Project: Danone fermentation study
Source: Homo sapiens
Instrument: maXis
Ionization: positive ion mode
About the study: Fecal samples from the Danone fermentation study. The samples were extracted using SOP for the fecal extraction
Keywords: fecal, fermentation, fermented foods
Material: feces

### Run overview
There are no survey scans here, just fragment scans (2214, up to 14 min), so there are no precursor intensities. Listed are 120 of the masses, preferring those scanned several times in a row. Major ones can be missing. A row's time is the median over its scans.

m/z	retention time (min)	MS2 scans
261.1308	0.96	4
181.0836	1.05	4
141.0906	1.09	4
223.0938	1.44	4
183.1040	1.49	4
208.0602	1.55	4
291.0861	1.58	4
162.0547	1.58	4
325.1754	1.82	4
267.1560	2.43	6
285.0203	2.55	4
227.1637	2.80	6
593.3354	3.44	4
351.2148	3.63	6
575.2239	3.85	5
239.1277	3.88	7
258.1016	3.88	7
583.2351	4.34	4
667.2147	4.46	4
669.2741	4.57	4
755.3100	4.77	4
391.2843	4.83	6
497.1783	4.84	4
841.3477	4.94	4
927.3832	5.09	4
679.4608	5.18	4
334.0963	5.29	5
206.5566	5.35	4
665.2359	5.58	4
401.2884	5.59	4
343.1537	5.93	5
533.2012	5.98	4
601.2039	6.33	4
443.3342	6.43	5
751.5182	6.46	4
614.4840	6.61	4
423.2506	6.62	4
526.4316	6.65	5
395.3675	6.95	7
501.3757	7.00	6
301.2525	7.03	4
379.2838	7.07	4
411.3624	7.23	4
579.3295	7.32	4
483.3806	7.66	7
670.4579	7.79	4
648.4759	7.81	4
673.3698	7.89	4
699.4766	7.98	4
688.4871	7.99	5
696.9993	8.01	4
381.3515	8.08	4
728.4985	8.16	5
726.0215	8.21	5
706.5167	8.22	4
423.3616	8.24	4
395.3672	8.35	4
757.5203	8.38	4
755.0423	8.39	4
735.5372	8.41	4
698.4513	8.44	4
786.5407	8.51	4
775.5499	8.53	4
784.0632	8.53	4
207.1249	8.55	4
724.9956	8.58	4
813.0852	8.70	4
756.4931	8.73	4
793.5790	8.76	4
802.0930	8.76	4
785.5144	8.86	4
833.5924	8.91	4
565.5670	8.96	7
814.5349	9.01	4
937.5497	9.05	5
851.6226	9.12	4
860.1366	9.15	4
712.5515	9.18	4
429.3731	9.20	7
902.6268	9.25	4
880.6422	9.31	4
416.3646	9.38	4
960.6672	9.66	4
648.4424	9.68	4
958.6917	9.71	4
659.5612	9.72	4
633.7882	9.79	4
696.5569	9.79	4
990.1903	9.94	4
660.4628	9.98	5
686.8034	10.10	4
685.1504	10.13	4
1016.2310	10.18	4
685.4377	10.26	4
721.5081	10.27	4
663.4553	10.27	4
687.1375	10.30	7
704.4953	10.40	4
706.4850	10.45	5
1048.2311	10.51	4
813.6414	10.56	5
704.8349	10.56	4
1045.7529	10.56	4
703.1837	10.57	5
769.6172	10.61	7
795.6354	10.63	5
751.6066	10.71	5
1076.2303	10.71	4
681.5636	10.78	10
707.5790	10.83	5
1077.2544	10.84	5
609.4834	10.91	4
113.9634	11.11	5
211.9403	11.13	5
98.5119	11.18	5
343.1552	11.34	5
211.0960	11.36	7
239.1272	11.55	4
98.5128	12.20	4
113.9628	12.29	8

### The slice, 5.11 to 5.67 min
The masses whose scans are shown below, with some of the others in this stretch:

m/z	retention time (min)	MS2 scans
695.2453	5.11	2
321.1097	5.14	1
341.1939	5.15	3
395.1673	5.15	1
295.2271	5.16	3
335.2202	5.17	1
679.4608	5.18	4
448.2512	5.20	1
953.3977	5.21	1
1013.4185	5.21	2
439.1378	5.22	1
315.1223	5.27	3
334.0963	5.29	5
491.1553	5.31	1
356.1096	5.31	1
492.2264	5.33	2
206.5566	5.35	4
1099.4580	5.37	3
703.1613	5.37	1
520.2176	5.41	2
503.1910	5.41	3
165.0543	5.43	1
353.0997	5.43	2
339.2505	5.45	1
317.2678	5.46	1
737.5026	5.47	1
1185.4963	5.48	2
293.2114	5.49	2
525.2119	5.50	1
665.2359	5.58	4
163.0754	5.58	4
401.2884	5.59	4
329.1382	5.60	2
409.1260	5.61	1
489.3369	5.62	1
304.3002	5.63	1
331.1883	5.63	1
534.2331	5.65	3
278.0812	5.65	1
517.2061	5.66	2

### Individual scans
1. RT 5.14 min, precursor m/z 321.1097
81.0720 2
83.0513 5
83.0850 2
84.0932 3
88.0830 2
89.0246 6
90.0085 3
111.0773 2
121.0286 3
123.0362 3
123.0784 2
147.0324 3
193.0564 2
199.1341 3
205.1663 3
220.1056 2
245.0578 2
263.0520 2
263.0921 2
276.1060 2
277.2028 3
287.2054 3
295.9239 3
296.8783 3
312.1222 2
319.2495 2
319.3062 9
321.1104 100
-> Best ion formula, uncertain: C18H18NaO4+. A better scan would help confirm this.

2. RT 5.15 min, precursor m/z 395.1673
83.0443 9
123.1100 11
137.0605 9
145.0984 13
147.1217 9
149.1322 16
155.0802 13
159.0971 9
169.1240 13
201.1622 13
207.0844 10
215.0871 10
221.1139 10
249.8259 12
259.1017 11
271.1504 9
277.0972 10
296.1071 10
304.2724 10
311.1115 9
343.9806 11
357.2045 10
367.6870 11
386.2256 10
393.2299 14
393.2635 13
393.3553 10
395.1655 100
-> Best ion formula, uncertain: C18H28NaO8+. A better scan would help confirm this.

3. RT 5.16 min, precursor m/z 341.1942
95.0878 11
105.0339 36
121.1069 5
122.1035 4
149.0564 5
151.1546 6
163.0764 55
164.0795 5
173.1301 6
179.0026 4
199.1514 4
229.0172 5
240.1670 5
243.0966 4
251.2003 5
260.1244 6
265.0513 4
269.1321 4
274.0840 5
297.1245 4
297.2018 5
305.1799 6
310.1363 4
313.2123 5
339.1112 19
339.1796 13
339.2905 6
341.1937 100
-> Best ion formula, uncertain: C18H29O6+. A better scan would help confirm this.

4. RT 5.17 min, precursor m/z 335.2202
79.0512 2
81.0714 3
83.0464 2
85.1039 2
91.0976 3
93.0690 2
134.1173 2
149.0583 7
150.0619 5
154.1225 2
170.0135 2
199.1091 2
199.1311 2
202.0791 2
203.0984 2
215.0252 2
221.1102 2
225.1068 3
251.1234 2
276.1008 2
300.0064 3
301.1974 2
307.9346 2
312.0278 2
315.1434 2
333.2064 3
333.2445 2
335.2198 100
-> The ion is C18H32NaO4+. A better scan would help confirm this.

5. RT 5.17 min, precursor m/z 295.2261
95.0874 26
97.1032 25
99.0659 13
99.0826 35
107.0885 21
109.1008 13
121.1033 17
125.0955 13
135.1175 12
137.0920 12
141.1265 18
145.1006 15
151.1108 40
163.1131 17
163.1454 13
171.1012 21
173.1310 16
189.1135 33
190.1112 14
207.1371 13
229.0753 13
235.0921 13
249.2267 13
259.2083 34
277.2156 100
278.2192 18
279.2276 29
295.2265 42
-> The ion is C18H31O3+. Much of the strong signal is not assigned to this ion.

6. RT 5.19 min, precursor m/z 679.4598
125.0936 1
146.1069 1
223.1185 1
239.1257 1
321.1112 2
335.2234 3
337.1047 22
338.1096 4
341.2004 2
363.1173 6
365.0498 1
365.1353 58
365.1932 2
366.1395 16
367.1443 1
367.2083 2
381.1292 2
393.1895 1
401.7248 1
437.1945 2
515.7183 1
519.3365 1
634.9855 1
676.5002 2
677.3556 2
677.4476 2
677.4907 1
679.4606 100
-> Best ion formula, uncertain: C33H68NaO12+. Another ion of the same compound would help confirm this.

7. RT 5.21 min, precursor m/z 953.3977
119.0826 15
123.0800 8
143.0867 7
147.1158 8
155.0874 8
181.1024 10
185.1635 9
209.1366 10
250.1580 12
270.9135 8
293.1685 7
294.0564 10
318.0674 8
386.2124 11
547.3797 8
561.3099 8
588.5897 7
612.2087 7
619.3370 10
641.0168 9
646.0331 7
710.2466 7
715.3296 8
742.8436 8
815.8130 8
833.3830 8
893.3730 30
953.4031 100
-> Best ion formula, uncertain: C44H66NaO21+. A better scan would help confirm this.
Peak formulas, by exact mass: m/z 953.4031 C44H66NaO21+ precursor | m/z 893.3730 C42H62NaO19+ | m/z 833.3830 C39H61O19+ | m/z 561.3099 C24H49O14+ | m/z 147.1158 C11H15+ | m/z 123.0800 C8H11O+

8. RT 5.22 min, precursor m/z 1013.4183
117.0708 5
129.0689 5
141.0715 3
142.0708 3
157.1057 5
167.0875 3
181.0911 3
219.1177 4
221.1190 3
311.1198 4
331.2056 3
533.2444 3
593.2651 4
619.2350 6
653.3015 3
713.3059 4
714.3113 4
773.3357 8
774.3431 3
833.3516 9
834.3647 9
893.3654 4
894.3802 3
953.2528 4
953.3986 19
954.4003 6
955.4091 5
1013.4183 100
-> Best ion formula, uncertain: C46H70NaO23+. A better scan would help confirm this.
Peak formulas, by exact mass: m/z 1013.4183 C46H70NaO23+ precursor | m/z 894.3802 C42H63NaO19+• | m/z 833.3516 C40H58NaO17+ | m/z 713.3059 C27H53O21+ | m/z 653.3015 C29H49O16+ | m/z 593.2651 C23H45O17+ | m/z 331.2056 C24H27O+ | m/z 129.0689 C10H9+

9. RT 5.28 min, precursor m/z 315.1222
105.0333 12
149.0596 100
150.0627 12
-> Tentatively Diethylene glycol dibenzoate, O=C(OCCOCCOC(=O)c1ccccc1)c1ccccc1 (C18H18O5, [M+H]+).
Structure candidates for C18H18O5 [M+H]+, most likely first: Diethylene glycol dibenzoate, O=C(OCCOCCOC(=O)c1ccccc1)c1ccccc1, p=62% | something else, p=38%
Peak formulas, by exact mass: m/z 149.0596 C9H9O2+ | m/z 105.0333 C7H5O+

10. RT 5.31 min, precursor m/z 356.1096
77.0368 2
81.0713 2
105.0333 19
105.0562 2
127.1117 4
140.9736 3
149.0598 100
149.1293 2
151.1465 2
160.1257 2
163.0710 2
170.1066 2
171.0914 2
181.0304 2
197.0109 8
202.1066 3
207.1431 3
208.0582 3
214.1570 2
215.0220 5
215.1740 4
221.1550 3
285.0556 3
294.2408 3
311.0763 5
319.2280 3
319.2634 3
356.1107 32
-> Tentative formulas, best first: C14H18N3O8+ 0.11.

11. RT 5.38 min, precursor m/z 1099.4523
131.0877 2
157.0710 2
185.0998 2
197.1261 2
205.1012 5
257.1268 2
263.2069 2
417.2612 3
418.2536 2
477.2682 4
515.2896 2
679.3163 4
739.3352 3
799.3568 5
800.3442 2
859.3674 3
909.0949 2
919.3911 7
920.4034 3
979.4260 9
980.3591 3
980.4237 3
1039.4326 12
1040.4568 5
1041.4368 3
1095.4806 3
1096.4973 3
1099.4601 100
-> Mass differences fit C2H4O2 to 1039.4326, C6H12O6 to 919.3911.

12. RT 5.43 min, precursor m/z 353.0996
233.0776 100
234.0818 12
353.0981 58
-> C18H18NaO6+; most likely C18H18O6 as [M+Na]+. No structure assigned.
Structure candidates for C18H18O6 [M+Na]+, most likely first: O=C(OCCOCCOC(=O)c1ccccc1O)c1ccccc1 (in silico), p=22% | something else, p=78%
Peak formulas, by exact mass: m/z 353.0981 C18H18NaO6+ precursor | m/z 233.0776 C11H14NaO4+

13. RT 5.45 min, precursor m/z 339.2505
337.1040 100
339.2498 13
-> Best ion formula, uncertain: C18H36NaO4+. Much of the strong signal is not assigned to this ion.

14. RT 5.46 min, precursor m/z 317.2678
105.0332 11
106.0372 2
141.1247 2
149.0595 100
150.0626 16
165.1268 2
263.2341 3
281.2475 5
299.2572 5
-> C18H37O4+; most likely C18H36O4 as [M+H]+. No structure assigned.

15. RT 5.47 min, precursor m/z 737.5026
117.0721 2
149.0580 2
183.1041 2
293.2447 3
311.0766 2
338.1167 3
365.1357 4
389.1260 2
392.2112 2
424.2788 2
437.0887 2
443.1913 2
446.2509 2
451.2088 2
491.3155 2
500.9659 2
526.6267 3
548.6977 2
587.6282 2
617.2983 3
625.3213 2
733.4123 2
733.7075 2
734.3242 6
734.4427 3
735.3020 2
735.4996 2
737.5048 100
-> The ion is C36H74NaO13+. Another ion of the same compound would help confirm this.

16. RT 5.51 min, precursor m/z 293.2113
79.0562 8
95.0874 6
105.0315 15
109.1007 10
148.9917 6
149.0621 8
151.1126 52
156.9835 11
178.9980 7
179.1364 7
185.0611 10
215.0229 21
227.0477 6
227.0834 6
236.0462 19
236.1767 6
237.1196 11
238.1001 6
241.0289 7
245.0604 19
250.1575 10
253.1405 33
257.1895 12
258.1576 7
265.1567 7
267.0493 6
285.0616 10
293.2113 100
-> The ion is C18H29O3+. A better scan would help confirm this.

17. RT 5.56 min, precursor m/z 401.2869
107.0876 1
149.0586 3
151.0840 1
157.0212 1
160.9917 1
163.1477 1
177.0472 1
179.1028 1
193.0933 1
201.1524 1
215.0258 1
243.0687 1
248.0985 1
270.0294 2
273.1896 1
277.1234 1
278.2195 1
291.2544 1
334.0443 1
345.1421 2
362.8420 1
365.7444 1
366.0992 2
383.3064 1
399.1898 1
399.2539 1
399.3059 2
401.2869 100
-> Best ion formula, uncertain: C20H42NaO6+. Another ion of the same compound would help confirm this.

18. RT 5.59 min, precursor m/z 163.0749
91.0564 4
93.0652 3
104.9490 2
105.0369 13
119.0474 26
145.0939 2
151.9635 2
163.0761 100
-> Best ion formula, uncertain: C10H11O2+. A better scan would help confirm this.

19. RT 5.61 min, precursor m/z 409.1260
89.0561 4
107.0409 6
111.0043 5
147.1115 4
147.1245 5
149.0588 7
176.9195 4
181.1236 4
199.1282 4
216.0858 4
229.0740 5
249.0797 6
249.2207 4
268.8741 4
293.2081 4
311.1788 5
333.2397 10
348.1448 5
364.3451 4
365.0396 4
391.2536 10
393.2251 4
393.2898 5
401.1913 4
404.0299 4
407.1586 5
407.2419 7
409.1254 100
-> Best ion formula, uncertain: C21H22NaO7+. A better scan would help confirm this.

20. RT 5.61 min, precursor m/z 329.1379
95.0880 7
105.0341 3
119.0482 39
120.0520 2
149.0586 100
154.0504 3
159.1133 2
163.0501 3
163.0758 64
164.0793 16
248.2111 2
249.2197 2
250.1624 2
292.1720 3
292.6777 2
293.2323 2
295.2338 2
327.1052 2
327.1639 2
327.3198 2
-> C19H21O5+; most likely C19H20O5 as [M+H]+. No structure assigned. A better scan would help confirm this.
Peak formulas, by exact mass: m/z 163.0758 C10H11O2+ | m/z 149.0586 C9H9O2+ | m/z 119.0482 C8H7O+

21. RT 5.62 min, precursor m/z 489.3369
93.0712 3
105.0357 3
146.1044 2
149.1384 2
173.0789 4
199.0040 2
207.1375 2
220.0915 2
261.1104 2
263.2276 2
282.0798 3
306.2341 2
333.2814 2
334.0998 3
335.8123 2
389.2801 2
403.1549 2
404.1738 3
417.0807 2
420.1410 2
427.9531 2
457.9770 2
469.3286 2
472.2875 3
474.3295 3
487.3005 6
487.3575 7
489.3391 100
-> Mass differences fit HF to 469.3286. By mass alone: 149.1384 C5H17N4O+.

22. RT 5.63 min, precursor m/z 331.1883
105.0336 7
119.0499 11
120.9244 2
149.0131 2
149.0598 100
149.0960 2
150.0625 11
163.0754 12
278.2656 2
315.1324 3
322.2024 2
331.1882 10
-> Best ion formula, uncertain: C20H27O4+. A better scan would help confirm this.
Peak formulas, by exact mass: m/z 331.1882 C20H27O4+ precursor | m/z 163.0754 C10H11O2+ | m/z 149.0598 C9H9O2+ | m/z 105.0336 C7H5O+

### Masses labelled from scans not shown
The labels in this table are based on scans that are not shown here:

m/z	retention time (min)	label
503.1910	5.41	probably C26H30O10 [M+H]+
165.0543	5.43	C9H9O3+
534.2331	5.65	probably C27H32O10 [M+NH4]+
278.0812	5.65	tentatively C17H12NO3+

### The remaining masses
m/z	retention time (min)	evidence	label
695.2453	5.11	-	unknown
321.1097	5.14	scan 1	tentatively C18H18NaO4+
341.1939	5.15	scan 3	tentatively C18H29O6+
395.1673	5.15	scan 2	tentatively C18H28NaO8+
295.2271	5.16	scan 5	probably C18H31O3+ (the spectrum may be mixed)
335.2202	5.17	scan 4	probably C18H32NaO4+
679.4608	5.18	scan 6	tentatively C33H68NaO12+
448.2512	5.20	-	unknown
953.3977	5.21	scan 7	tentatively C44H66NaO21+
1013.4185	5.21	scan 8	tentatively C46H70NaO23+
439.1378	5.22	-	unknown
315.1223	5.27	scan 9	tentatively Diethylene glycol dibenzoate, C18H18O5 [M+H]+, usually a lab contaminant
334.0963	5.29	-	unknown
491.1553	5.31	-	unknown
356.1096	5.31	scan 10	unknown
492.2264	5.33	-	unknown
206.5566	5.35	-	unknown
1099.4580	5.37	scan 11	unknown
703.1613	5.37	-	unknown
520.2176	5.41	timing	probably [M+NH4]+ of the molecule that gives 503.1910 (C26H30O10)
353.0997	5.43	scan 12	probably C18H18O6 [M+Na]+
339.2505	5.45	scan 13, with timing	probably [M+Na]+ of the molecule that gives 317.2678 (C18H36O4)
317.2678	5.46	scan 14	probably C18H36O4 [M+H]+
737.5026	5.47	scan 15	probably C36H74NaO13+
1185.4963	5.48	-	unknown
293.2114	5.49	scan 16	probably C18H29O3+
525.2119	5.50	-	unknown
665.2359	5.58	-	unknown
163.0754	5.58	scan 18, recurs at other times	tentatively C10H11O2+ (perhaps background, or a peak's tail)
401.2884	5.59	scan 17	tentatively C20H42NaO6+
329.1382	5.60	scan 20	probably C19H20O5 [M+H]+
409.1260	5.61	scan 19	tentatively C21H22NaO7+
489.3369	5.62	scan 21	unknown
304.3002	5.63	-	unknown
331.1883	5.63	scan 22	tentatively C20H27O4+
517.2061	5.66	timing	probably [M+H]+ of the molecule that gives 534.2331 (C27H32O10)

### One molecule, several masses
- At 5.41 min, 2 masses probably come from one molecule, C26H30O10: 503.1910 [M+H]+ and 520.2176 [M+NH4]+.
- At 5.46 min, 2 masses probably come from one molecule, C18H36O4: 317.2678 [M+H]+ and 339.2505 [M+Na]+.
- At 5.65 min, 2 masses probably come from one molecule, C27H32O10: 534.2331 [M+NH4]+ and 517.2061 [M+H]+.